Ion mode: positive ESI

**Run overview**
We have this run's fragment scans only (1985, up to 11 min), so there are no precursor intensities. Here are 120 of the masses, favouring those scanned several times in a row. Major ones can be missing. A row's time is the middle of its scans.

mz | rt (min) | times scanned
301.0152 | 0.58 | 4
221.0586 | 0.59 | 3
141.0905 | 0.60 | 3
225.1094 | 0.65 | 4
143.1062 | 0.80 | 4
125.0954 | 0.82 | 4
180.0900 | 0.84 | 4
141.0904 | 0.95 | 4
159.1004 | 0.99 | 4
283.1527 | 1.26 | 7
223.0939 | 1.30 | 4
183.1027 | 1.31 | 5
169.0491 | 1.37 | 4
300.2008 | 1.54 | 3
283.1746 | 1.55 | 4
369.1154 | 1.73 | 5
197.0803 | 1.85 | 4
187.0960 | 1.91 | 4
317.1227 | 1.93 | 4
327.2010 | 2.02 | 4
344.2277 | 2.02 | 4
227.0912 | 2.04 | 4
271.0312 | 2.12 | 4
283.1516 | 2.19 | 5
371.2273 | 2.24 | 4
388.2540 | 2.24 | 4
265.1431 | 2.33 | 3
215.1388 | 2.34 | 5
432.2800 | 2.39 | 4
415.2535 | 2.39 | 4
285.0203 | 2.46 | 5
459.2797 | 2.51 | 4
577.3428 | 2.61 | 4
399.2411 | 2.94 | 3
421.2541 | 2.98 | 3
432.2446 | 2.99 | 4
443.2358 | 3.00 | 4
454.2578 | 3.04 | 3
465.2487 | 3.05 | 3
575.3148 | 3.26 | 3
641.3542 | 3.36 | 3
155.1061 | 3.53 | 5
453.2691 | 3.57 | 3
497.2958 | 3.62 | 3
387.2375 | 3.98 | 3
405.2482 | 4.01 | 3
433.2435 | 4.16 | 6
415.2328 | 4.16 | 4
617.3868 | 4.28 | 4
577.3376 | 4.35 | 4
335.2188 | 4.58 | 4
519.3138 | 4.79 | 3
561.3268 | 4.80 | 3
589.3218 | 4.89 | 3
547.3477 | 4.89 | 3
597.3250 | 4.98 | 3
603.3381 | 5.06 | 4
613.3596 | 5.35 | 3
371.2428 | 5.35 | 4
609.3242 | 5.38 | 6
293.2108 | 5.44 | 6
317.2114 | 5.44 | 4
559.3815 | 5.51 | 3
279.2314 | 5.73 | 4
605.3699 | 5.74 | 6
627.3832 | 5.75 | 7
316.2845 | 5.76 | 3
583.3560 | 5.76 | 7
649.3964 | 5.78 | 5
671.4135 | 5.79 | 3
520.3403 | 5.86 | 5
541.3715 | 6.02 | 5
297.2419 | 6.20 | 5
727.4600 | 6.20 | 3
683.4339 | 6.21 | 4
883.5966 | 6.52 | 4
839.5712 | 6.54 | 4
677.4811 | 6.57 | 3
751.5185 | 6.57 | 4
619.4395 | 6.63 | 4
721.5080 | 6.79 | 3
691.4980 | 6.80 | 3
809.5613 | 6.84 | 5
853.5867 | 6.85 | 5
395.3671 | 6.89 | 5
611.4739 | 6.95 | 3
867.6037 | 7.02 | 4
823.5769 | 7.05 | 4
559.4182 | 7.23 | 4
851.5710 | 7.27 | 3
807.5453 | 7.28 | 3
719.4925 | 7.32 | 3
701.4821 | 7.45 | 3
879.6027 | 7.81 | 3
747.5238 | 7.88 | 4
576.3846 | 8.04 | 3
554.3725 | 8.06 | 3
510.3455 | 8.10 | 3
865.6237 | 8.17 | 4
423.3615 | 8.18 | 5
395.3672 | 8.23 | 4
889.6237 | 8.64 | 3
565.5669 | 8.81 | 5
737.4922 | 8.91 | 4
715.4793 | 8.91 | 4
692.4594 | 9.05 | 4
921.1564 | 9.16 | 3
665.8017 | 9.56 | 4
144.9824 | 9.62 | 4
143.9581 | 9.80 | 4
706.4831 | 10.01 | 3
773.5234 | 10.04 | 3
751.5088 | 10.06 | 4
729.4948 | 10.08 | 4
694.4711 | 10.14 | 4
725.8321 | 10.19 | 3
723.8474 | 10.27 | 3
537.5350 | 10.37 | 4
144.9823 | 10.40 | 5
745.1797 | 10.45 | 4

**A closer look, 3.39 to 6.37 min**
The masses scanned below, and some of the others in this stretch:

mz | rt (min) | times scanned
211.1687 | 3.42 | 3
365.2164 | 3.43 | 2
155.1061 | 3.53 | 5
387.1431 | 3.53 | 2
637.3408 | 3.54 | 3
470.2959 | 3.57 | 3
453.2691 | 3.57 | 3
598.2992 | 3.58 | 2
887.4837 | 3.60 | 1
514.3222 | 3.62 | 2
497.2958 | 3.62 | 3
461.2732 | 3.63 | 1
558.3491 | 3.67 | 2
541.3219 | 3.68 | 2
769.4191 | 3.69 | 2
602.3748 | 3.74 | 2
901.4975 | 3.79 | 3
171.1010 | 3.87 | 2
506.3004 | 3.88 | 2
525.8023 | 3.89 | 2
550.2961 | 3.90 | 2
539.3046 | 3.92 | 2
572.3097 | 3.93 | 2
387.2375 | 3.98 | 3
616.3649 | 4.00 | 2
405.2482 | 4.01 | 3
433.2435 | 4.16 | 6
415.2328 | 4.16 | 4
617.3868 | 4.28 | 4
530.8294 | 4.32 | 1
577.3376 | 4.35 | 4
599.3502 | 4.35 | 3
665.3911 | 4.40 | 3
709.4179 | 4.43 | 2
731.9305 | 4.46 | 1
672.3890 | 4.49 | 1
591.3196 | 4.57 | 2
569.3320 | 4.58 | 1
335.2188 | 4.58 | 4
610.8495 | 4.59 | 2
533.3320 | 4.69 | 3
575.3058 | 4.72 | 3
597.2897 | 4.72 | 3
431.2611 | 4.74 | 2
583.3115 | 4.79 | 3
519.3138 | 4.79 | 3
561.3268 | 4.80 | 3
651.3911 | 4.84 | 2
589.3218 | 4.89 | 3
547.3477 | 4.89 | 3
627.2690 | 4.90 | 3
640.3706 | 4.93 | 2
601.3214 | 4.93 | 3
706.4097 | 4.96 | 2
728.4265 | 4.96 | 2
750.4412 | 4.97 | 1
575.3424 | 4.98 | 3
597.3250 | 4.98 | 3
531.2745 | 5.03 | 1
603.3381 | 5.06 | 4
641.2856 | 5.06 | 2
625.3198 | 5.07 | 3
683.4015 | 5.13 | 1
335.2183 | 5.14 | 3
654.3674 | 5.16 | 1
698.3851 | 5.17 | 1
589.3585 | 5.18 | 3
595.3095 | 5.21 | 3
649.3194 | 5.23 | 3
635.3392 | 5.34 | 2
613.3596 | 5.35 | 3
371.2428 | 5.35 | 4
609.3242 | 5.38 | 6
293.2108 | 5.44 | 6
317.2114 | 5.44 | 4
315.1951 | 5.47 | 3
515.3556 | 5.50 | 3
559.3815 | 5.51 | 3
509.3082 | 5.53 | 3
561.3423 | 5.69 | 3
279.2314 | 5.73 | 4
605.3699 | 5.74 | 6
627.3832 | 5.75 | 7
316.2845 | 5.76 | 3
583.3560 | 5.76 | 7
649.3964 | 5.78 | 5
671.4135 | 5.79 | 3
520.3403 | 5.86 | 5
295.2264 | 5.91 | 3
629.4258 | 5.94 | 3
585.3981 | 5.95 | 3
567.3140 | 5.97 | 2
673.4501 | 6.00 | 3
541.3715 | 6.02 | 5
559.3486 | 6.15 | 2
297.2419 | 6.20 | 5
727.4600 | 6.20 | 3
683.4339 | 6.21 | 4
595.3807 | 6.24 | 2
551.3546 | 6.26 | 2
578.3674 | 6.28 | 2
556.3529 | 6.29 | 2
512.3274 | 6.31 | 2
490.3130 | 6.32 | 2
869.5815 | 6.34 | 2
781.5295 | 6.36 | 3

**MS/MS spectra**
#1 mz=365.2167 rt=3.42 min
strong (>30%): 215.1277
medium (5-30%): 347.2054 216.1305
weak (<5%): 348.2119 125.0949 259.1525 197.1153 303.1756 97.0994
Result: Ion C17H33O8+, likely [M+H]+ of C17H32O8; structure open. Estimated probability 0.99.
Ranked candidates for C17H32O8 [M+H]+: O=C(O)CCCCCCCC(=O)OCCOCCOCCOCCO (in silico) (0.20); bis[2-(2-hydroxyethoxy)ethyl] nonanedioate, O=C(CCCCCCCC(=O)OCCOCCO)OCCOCCO (0.03); not listed (0.77)
Fragment ions: m/z 347.2054 C17H31O7+ (H2O lost); m/z 259.1525 C13H23O5+ (C4H10O3 lost); m/z 215.1277 C11H19O4+ (C6H14O4 lost); m/z 125.0949 C8H13O+

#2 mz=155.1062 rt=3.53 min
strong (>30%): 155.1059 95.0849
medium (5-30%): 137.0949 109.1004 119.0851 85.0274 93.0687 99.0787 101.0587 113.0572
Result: Composition C9H15O2+; not identified further. Estimated probability 1.00.
Fragment ions: m/z 155.1059 precursor; m/z 137.0949 C9H13O+ (H2O lost); m/z 119.0851 C9H11+ (2 H2O lost); m/z 109.1004 C8H13+ (CH2O2 lost); m/z 101.0587 C5H9O2+ (C4H6 lost); m/z 95.0849 C7H11+ (C2H4O2 lost); m/z 93.0687 C7H9+ (C2H6O2 lost); m/z 85.0274 C4H5O2+ (C5H10 lost)

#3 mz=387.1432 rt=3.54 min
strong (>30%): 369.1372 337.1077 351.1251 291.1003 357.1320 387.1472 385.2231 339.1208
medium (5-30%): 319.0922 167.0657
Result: Tentative composition C21H23O7+.

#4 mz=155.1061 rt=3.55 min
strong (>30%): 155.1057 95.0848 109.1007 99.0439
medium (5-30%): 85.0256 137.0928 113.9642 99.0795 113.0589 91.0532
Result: Ion C9H15O2+, likely [M+H]+ of C9H14O2; structure open. Estimated probability 0.88.
Ranked candidates for C9H14O2 [M+H]+: 5-pent-1-enyloxolan-2-one, CCCC=CC1CCC(=O)O1 (0.13); 5-(3-methylbut-1-enyl)oxolan-2-one, CC(C)C=CC1CCC(=O)O1 (0.04); not listed (0.83)
Fragment ions: m/z 155.1057 precursor; m/z 113.0589 C6H9O2+ (C3H6 lost); m/z 109.1007 C8H13+ (CH2O2 lost); m/z 99.0795 C6H11O+ (C3H4O lost); m/z 99.0439 C5H7O2+ (C4H8 lost); m/z 95.0848 C7H11+ (C2H4O2 lost); m/z 91.0532 C7H7+

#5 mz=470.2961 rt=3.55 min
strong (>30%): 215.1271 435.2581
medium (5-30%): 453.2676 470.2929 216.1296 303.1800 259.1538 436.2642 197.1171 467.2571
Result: Ion C21H44NO10+, likely [M+NH4]+ of C21H40O10; structure open. Estimated probability 0.96.
Ranked candidates for C21H40O10 [M+NH4]+: O=C(O)CCCCCCCC(=O)OCCOCCOCCOCCOCCOCCO (in silico) (0.17); not listed (0.83)
Fragment ions: m/z 470.2929 precursor; m/z 453.2676 C21H41O10+ (NH3 lost); m/z 435.2581 C21H39O9+ (H2O + NH3 lost); m/z 215.1271 C11H19O4+; m/z 197.1171 C11H17O3+

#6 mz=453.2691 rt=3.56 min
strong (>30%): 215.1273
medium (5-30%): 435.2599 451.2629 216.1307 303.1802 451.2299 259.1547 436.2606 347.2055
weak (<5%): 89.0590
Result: Elutes with scan 5, and together they fit one molecule, C21H40O10, as [M+NH4]+ there and [M+H]+ here. So this ion is probably C21H41O10+.
Ranked candidates for C21H40O10 [M+H]+: O=C(O)CCCCCCCC(=O)OCCOCCOCCOCCOCCOCCO (in silico) (0.15); not listed (0.85)
Fragment ions: m/z 347.2055 C17H31O7+ (C4H10O3 lost); m/z 303.1802 C15H27O6+ (C6H14O4 lost); m/z 215.1273 C11H19O4+; m/z 89.0590 C4H9O2+

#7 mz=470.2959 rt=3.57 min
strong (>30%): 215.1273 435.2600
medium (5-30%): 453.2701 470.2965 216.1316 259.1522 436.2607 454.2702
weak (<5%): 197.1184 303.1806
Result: Ion C21H44NO10+, likely [M+NH4]+ of C21H40O10; structure open. A better scan would help confirm this. Estimated probability 0.85.
Ranked candidates for C21H40O10 [M+NH4]+: O=C(O)CCCCCCCC(=O)OCCOCCOCCOCCOCCOCCO (in silico) (0.14); not listed (0.86)
Fragment ions: m/z 470.2965 precursor; m/z 215.1273 C11H19O4+

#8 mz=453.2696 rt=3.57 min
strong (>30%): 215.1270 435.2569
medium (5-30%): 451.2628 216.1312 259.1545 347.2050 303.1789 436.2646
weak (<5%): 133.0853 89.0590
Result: Elutes with scan 5, and the two masses fit one molecule, C21H40O10, as [M+NH4]+ there and [M+H]+ here. That would make the ion C21H41O10+.
Ranked candidates for C21H40O10 [M+H]+: O=C(O)CCCCCCCC(=O)OCCOCCOCCOCCOCCOCCO (in silico) (0.20); not listed (0.80)
Fragment ions: m/z 435.2569 C21H39O9+ (H2O lost); m/z 347.2050 C17H31O7+ (C4H10O3 lost); m/z 303.1789 C15H27O6+ (C6H14O4 lost); m/z 215.1270 C11H19O4+; m/z 133.0853 C6H13O3+; m/z 89.0590 C4H9O2+

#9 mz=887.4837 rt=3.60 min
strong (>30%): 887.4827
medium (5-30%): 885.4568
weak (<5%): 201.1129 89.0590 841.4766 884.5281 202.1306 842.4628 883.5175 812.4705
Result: Neutral losses: CH2O2 to 841.4766. Low-mass fragments fit 89.0590 C4H9O2+. Possible markers: 89.0590 (polyethylene glycol unit).

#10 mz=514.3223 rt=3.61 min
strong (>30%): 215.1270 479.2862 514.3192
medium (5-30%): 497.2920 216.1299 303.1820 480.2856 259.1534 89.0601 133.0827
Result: Ion C23H48NO11+, likely [M+NH4]+ of C23H44O11; structure open. Estimated probability 0.92.
Ranked candidates for C23H44O11 [M+NH4]+: O=C(O)CCCCCCCC(=O)OCCOCCOCCOCCOCCOCCOCCO (in silico) (0.20); not listed (0.80)
Fragment ions: m/z 514.3192 precursor; m/z 497.2920 C23H45O11+ (NH3 lost); m/z 259.1534 C13H23O5+; m/z 215.1270 C11H19O4+; m/z 89.0601 C4H9O2+

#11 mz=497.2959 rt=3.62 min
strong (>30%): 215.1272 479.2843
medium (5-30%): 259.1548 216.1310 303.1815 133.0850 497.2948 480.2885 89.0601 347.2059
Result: Elutes with scan 10, and together they fit one molecule, C23H44O11, as [M+NH4]+ there and [M+H]+ here. That would make the ion C23H45O11+.
Ranked candidates for C23H44O11 [M+H]+: O=C(O)CCCCCCCC(=O)OCCOCCOCCOCCOCCOCCOCCO (in silico) (0.17); not listed (0.83)
Fragment ions: m/z 497.2948 precursor; m/z 479.2843 C23H43O10+ (H2O lost); m/z 347.2059 C17H31O7+ (C6H14O4 lost); m/z 215.1272 C11H19O4+; m/z 133.0850 C6H13O3+; m/z 89.0601 C4H9O2+

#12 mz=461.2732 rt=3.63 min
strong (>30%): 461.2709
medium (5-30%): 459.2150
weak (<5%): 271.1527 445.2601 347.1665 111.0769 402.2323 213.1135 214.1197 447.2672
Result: Unassigned.

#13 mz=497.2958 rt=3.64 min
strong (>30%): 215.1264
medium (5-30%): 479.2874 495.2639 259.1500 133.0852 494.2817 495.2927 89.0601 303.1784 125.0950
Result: Elutes with scan 10, and together they fit one molecule, C23H44O11, as [M+NH4]+ there and [M+H]+ here. So this ion is probably C23H45O11+.
Ranked candidates for C23H44O11 [M+H]+: O=C(CCCCCCCC(=O)OCCOCCOCCOCCO)OCCOCCOCCO (in silico) (0.06); O=C(O)CCCCCCCC(=O)OCCOCCOCCOCCOCCOCCOCCO (in silico) (0.04); not listed (0.90)
Fragment ions: m/z 303.1784 C15H27O6+ (C8H18O5 lost); m/z 215.1264 C11H19O4+; m/z 133.0852 C6H13O3+; m/z 125.0950 C8H13O+; m/z 89.0601 C4H9O2+

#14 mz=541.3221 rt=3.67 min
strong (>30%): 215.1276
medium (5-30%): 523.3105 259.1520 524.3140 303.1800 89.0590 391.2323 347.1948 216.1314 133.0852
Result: Ion C25H49O12+, likely [M+H]+ of C25H48O12; structure open. Estimated probability 0.94.
Ranked candidates for C25H48O12 [M+H]+: O=C(O)CCCCCCCC(=O)OCCOCCOCCOCCOCCOCCOCCOCCO (in silico) (0.19); not listed (0.81)
Fragment ions: m/z 523.3105 C25H47O11+ (H2O lost); m/z 391.2323 C19H35O8+ (C6H14O4 lost); m/z 303.1800 C15H27O6+; m/z 259.1520 C13H23O5+; m/z 215.1276 C11H19O4+; m/z 133.0852 C6H13O3+; m/z 89.0590 C4H9O2+

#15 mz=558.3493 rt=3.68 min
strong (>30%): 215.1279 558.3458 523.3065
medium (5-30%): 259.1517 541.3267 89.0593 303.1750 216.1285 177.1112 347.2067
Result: Appears at about the same time as scan 14, and the two masses fit one molecule, C25H48O12, as [M+H]+ there and [M+NH4]+ here. The ion is then C25H52NO12+.

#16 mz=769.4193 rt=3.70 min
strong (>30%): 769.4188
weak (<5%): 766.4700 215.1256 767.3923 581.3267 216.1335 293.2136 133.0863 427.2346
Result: Tentative composition C34H66NaO17+. This ion alone may not settle the call.

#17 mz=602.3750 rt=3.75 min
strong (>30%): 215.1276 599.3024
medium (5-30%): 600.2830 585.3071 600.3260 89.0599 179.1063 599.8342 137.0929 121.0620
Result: [M+NH4]+ of C27H52O13; best candidate, uncertain: C#CCOCCOCCOCCOCCOCCOCCOCCOCCOCCOCCOCCOCCO. A better scan would help confirm this. Estimated probability 0.62.
Ranked candidates for C27H52O13 [M+NH4]+: C#CCOCCOCCOCCOCCOCCOCCOCCOCCOCCOCCOCCOCCO (0.62); not listed (0.38)
Fragment ions: m/z 215.1276 C11H19O4+; m/z 179.1063 C11H15O2+; m/z 89.0599 C4H9O2+

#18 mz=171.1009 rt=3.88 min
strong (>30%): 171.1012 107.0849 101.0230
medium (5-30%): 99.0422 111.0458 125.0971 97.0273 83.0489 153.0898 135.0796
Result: Ion C9H15O3+, likely [M+H]+ of C9H14O3; structure open. Estimated probability 0.94.
Fragment ions: m/z 171.1012 precursor; m/z 153.0898 C9H13O2+ (H2O lost); m/z 135.0796 C9H11O+ (2 H2O lost); m/z 107.0849 C8H11+ (CH2O2 + H2O lost); m/z 101.0230 C4H5O3+ (C5H10 lost); m/z 97.0273 C5H5O2+ (C4H10O lost); m/z 83.0489 C5H7O+ (C4H8O2 lost)

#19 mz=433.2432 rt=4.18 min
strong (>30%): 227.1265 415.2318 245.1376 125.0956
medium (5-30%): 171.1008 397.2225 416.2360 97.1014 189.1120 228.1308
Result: Tentative composition C21H37O9+.
Fragment ions: m/z 415.2318 C21H35O8+ (H2O lost); m/z 245.1376 C12H21O5+ (C9H16O4 lost); m/z 227.1265 C12H19O4+; m/z 189.1120 C9H17O4+; m/z 171.1008 C9H15O3+; m/z 125.0956 C8H13O+; m/z 97.1014 C7H13+

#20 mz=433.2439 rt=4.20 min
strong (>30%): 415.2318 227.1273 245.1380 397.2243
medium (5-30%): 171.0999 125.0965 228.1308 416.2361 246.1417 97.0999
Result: Tentative composition C21H37O9+.
Fragment ions: m/z 415.2318 C21H35O8+ (H2O lost); m/z 245.1380 C12H21O5+ (C9H16O4 lost); m/z 227.1273 C12H19O4+; m/z 171.0999 C9H15O3+; m/z 125.0965 C8H13O+; m/z 97.0999 C7H13+

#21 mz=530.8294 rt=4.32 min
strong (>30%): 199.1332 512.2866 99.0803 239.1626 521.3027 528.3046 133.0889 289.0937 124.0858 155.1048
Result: Low-mass fragments fit 124.0858 C6H10N3+, 99.0803 C6H11O+.

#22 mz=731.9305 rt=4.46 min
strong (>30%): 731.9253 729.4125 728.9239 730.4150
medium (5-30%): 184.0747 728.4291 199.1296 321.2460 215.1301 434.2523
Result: Unassigned.

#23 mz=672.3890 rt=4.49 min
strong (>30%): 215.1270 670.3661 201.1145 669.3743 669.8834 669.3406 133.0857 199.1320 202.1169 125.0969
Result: Low-mass fragments fit 133.0857 C6H13O3+. Possible markers: 133.0857 (polyethylene glycol unit).

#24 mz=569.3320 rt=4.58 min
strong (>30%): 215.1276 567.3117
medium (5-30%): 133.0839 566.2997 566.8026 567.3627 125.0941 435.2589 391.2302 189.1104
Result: Composition C30H49O10+; not identified further. Estimated probability 0.93.
Fragment ions: m/z 435.2589 C21H39O9+ (C9H10O lost); m/z 391.2302 C19H35O8+ (C11H14O2 lost); m/z 215.1276 C11H19O4+; m/z 189.1104 C9H17O4+

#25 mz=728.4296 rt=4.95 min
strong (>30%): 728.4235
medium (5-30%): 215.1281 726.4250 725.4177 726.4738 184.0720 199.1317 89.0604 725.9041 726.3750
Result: Formula only (level 4): ion C41H63NO8P+; adduct uncertain.
Fragment ions: m/z 728.4235 precursor; m/z 199.1317 C11H19O3+; m/z 184.0720 C5H15NO4P+

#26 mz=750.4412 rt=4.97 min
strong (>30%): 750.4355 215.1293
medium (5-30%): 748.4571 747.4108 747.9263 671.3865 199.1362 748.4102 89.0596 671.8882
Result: Low-mass fragments fit 89.0596 C4H9O2+. Possible markers: 89.0596 (polyethylene glycol unit).

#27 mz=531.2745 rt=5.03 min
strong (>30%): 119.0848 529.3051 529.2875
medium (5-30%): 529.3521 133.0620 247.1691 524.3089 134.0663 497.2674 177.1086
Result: Low-mass fragments fit 119.0848 C9H11+.

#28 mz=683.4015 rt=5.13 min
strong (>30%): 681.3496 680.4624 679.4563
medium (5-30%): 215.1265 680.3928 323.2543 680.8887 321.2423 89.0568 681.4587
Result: Tentative composition C36H59O12+. This ion alone may not settle the call. Much of the strong signal is not assigned to this ion.

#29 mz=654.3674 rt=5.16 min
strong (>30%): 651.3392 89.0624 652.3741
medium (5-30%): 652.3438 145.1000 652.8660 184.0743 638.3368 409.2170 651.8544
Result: Low-mass fragments fit 145.1000 C11H13+.

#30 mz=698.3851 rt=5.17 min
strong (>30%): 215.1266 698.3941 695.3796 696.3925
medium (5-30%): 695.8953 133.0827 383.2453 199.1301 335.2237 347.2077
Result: Unknown.

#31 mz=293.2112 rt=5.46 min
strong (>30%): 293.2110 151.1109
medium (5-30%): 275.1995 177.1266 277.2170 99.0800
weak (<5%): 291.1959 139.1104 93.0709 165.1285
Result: Composition C18H29O3+; not identified further. Estimated probability 0.99.
Fragment ions: m/z 293.2110 precursor; m/z 275.1995 C18H27O2+ (H2O lost); m/z 177.1266 C12H17O+ (C6H12O2 lost); m/z 151.1109 C10H15O+ (C8H14O2 lost); m/z 139.1104 C9H15O+ (C9H14O2 lost); m/z 99.0800 C6H11O+ (C12H18O2 lost)

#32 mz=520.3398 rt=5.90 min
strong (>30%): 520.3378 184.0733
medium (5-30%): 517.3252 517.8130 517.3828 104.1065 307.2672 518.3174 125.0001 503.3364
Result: Level 3: LPC 18:2 | C26H50NO7P | [M+H]+. The chain is known only by its carbons and double bonds.
Fragment ions: m/z 520.3378 precursor; m/z 184.0733 C5H15NO4P+; m/z 125.0001 C2H6O4P+; m/z 104.1065 C5H14NO+

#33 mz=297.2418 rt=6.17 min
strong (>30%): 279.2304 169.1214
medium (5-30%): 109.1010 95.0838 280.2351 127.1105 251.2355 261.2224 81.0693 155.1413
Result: Composition C18H33O3+; not identified further. Estimated probability 1.00.
Fragment ions: m/z 279.2304 C18H31O2+ (H2O lost); m/z 251.2355 C17H31O+ (CH2O2 lost); m/z 169.1214 C10H17O2+ (C8H16O lost); m/z 127.1105 C8H15O+ (C10H18O2 lost); m/z 109.1010 C8H13+ (C10H20O3 lost); m/z 81.0693 C6H9+

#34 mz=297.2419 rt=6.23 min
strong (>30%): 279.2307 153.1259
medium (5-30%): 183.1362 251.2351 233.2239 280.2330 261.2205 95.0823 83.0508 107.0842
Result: Ion C18H33O3+, likely [M+H]+ of C18H32O3; structure open. Estimated probability 0.82.
Fragment ions: m/z 279.2307 C18H31O2+ (H2O lost); m/z 261.2205 C18H29O+ (2 H2O lost); m/z 251.2351 C17H31O+ (CH2O2 lost); m/z 183.1362 C11H19O2+ (C7H14O lost); m/z 153.1259 C10H17O+ (C8H16O2 lost); m/z 107.0842 C8H11+ (C10H22O3 lost)

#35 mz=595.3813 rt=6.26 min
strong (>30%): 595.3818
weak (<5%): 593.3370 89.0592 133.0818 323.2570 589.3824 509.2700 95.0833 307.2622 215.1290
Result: Tentative composition C33H55O9+. A better scan would help confirm this.

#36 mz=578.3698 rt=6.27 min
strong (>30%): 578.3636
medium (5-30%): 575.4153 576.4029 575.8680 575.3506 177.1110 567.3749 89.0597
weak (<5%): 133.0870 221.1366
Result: Low-mass fragments fit 89.0597 C4H9O2+. Possible markers: 89.0597 (polyethylene glycol unit).

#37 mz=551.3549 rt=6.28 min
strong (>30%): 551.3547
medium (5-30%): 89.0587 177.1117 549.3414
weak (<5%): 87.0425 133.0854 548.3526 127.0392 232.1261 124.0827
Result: Composition C29H52NaO8+; not identified further. This ion alone may not settle the call.

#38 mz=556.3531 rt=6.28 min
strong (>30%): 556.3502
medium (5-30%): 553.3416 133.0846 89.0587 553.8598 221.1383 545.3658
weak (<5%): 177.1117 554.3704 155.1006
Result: Low-mass fragments fit 89.0587 C4H9O2+. Possible markers: 89.0587 (polyethylene glycol unit).

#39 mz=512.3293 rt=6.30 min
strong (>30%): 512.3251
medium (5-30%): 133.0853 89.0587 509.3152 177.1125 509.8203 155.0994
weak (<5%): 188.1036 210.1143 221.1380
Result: Low-mass fragments fit 133.0853 C6H13O3+, 89.0587 C4H9O2+. Possible markers: 133.0853 (polyethylene glycol unit), 89.0587 (polyethylene glycol unit).

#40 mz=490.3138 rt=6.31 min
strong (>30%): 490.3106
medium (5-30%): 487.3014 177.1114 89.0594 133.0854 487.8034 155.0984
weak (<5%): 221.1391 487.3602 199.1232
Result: Low-mass fragments fit 133.0854 C6H13O3+, 89.0594 C4H9O2+. Possible markers: 133.0854 (polyethylene glycol unit), 89.0594 (polyethylene glycol unit).

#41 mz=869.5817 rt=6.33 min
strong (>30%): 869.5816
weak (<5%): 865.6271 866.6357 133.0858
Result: Tentative composition C42H86NaO16+. This ion alone may not settle the call.

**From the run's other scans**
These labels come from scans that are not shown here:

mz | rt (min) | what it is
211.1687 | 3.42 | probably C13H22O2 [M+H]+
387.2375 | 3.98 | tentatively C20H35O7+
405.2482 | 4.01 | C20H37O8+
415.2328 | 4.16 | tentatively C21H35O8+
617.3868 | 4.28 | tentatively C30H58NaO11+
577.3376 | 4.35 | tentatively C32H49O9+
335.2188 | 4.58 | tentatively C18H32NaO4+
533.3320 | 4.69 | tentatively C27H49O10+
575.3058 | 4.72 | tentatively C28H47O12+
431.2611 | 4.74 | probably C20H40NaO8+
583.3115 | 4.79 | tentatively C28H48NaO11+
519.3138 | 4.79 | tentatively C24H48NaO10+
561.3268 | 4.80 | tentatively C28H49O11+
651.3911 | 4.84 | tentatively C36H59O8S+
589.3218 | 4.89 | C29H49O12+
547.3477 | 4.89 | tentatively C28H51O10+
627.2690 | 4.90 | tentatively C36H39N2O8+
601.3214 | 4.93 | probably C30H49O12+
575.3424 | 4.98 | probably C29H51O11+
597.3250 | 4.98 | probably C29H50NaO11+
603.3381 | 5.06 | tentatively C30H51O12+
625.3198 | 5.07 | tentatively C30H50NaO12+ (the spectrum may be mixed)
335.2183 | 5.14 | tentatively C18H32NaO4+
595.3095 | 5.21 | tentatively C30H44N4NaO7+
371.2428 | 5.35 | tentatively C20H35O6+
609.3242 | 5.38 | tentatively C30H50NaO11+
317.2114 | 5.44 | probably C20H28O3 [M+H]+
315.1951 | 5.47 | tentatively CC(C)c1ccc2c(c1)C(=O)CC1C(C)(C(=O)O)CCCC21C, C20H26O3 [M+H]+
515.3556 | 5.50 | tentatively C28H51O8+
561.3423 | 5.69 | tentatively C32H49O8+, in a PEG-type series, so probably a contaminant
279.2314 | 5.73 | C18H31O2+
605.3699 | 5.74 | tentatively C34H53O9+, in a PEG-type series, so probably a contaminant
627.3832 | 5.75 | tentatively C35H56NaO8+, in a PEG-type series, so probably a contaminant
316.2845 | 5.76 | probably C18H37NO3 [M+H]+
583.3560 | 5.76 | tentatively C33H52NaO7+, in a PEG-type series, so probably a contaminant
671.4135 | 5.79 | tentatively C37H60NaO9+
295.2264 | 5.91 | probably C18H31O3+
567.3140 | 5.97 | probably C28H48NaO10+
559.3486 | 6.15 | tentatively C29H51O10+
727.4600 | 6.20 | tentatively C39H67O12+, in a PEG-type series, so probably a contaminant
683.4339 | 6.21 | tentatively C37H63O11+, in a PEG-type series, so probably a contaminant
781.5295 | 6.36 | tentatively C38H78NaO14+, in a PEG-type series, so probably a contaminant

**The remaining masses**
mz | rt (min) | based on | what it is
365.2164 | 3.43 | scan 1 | probably C17H32O8 [M+H]+, in a PEG-type series, so probably a contaminant
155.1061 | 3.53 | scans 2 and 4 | probably C9H14O2 [M+H]+
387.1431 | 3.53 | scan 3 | tentatively C21H23O7+
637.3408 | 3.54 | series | likely an ethoxylated polymer, in a series with steps of C2H4O
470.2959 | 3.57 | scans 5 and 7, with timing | probably [M+NH4]+ of the molecule that gives 453.2691 (C21H40O10), in a PEG-type series, so probably a contaminant
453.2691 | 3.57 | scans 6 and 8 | probably C21H40O10 [M+H]+, in a PEG-type series, so probably a contaminant
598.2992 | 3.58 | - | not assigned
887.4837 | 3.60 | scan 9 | not assigned
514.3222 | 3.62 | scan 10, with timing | probably [M+NH4]+ of the molecule that gives 497.2958 (C23H44O11), in a PEG-type series, so probably a contaminant
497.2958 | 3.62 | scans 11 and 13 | probably C23H44O11 [M+H]+, in a PEG-type series, so probably a contaminant
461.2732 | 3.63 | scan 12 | not assigned
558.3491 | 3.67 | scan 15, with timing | probably [M+NH4]+ of the molecule that gives 541.3219 (C25H48O12), in a PEG-type series, so probably a contaminant
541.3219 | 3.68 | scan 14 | probably C25H48O12 [M+H]+, in a PEG-type series, so probably a contaminant
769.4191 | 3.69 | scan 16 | tentatively C34H66NaO17+, in a PEG-type series, so probably a contaminant
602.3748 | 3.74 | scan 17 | tentatively C#CCOCCOCCOCCOCCOCCOCCOCCOCCOCCOCCOCCOCCO, C27H52O13 [M+NH4]+, usually a lab contaminant
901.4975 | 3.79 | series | likely an ethoxylated polymer, in a series with steps of C2H4O
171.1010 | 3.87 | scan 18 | probably C9H14O3 [M+H]+
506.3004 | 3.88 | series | likely an ethoxylated polymer, in a series with steps of C2H4O
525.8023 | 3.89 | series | likely an ethoxylated polymer, in a series with steps of C2H4O
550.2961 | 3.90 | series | likely an ethoxylated polymer, in a series with steps of C2H4O
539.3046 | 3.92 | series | likely an ethoxylated polymer, in a series with steps of C2H4O
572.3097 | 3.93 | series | likely an ethoxylated polymer, in a series with steps of C2H4O
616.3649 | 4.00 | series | likely an ethoxylated polymer, in a series with steps of C2H4O
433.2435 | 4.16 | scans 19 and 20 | tentatively C21H37O9+
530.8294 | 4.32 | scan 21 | not assigned
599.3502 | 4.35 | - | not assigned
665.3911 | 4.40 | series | likely an ethoxylated polymer, in a series with steps of C2H4O
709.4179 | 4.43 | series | likely an ethoxylated polymer, in a series with steps of C2H4O
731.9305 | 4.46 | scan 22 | not assigned
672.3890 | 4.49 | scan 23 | not assigned
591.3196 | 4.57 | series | likely an ethoxylated polymer, in a series with steps of C2H4O
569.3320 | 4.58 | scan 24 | C30H49O10+
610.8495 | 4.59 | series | likely an ethoxylated polymer, in a series with steps of C2H4O
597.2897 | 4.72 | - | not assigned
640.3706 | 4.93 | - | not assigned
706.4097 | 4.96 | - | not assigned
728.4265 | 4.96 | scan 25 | C41H63NO8P+
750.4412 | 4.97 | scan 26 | not assigned
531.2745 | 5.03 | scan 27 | not assigned
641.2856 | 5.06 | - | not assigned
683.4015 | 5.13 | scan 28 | tentatively C36H59O12+ (the spectrum may be mixed)
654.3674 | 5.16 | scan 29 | not assigned
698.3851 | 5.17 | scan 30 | not assigned
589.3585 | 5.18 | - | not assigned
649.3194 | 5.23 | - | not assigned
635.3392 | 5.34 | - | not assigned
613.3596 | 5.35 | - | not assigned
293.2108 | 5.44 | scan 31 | C18H29O3+
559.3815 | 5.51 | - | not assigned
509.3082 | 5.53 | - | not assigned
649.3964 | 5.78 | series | likely an ethoxylated polymer, in a series with steps of C2H4O
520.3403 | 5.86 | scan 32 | LPC 18:2, C26H50NO7P [M+H]+
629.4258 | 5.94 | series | likely an ethoxylated polymer, in a series with steps of C2H4O
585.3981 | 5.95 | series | likely an ethoxylated polymer, in a series with steps of C2H4O
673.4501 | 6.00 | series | likely an ethoxylated polymer, in a series with steps of C2H4O
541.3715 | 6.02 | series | likely an ethoxylated polymer, in a series with steps of C2H4O
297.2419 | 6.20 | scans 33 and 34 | probably C18H32O3 [M+H]+
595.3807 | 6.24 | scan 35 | tentatively C33H55O9+, in a PEG-type series, so probably a contaminant
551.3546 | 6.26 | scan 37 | probably C29H52NaO8+, in a PEG-type series, so probably a contaminant
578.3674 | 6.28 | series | likely an ethoxylated polymer, in a series with steps of C2H4O
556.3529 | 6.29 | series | likely an ethoxylated polymer, in a series with steps of C2H4O
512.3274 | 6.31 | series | likely an ethoxylated polymer, in a series with steps of C2H4O
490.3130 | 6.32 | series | likely an ethoxylated polymer, in a series with steps of C2H4O
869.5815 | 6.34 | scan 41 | tentatively C42H86NaO16+, in a PEG-type series, so probably a contaminant

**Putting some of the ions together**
- At 3.57 min, 2 masses probably come from one molecule, C21H40O10, in a PEG-type series, so probably a contaminant: 453.2691 [M+H]+ and 470.2959 [M+NH4]+.
- At 3.62 min, 2 masses probably come from one molecule, C23H44O11, in a PEG-type series, so probably a contaminant: 497.2958 [M+H]+ and 514.3222 [M+NH4]+.
- At 3.68 min, 2 masses probably come from one molecule, C25H48O12, in a PEG-type series, so probably a contaminant: 541.3219 [M+H]+ and 558.3491 [M+NH4]+.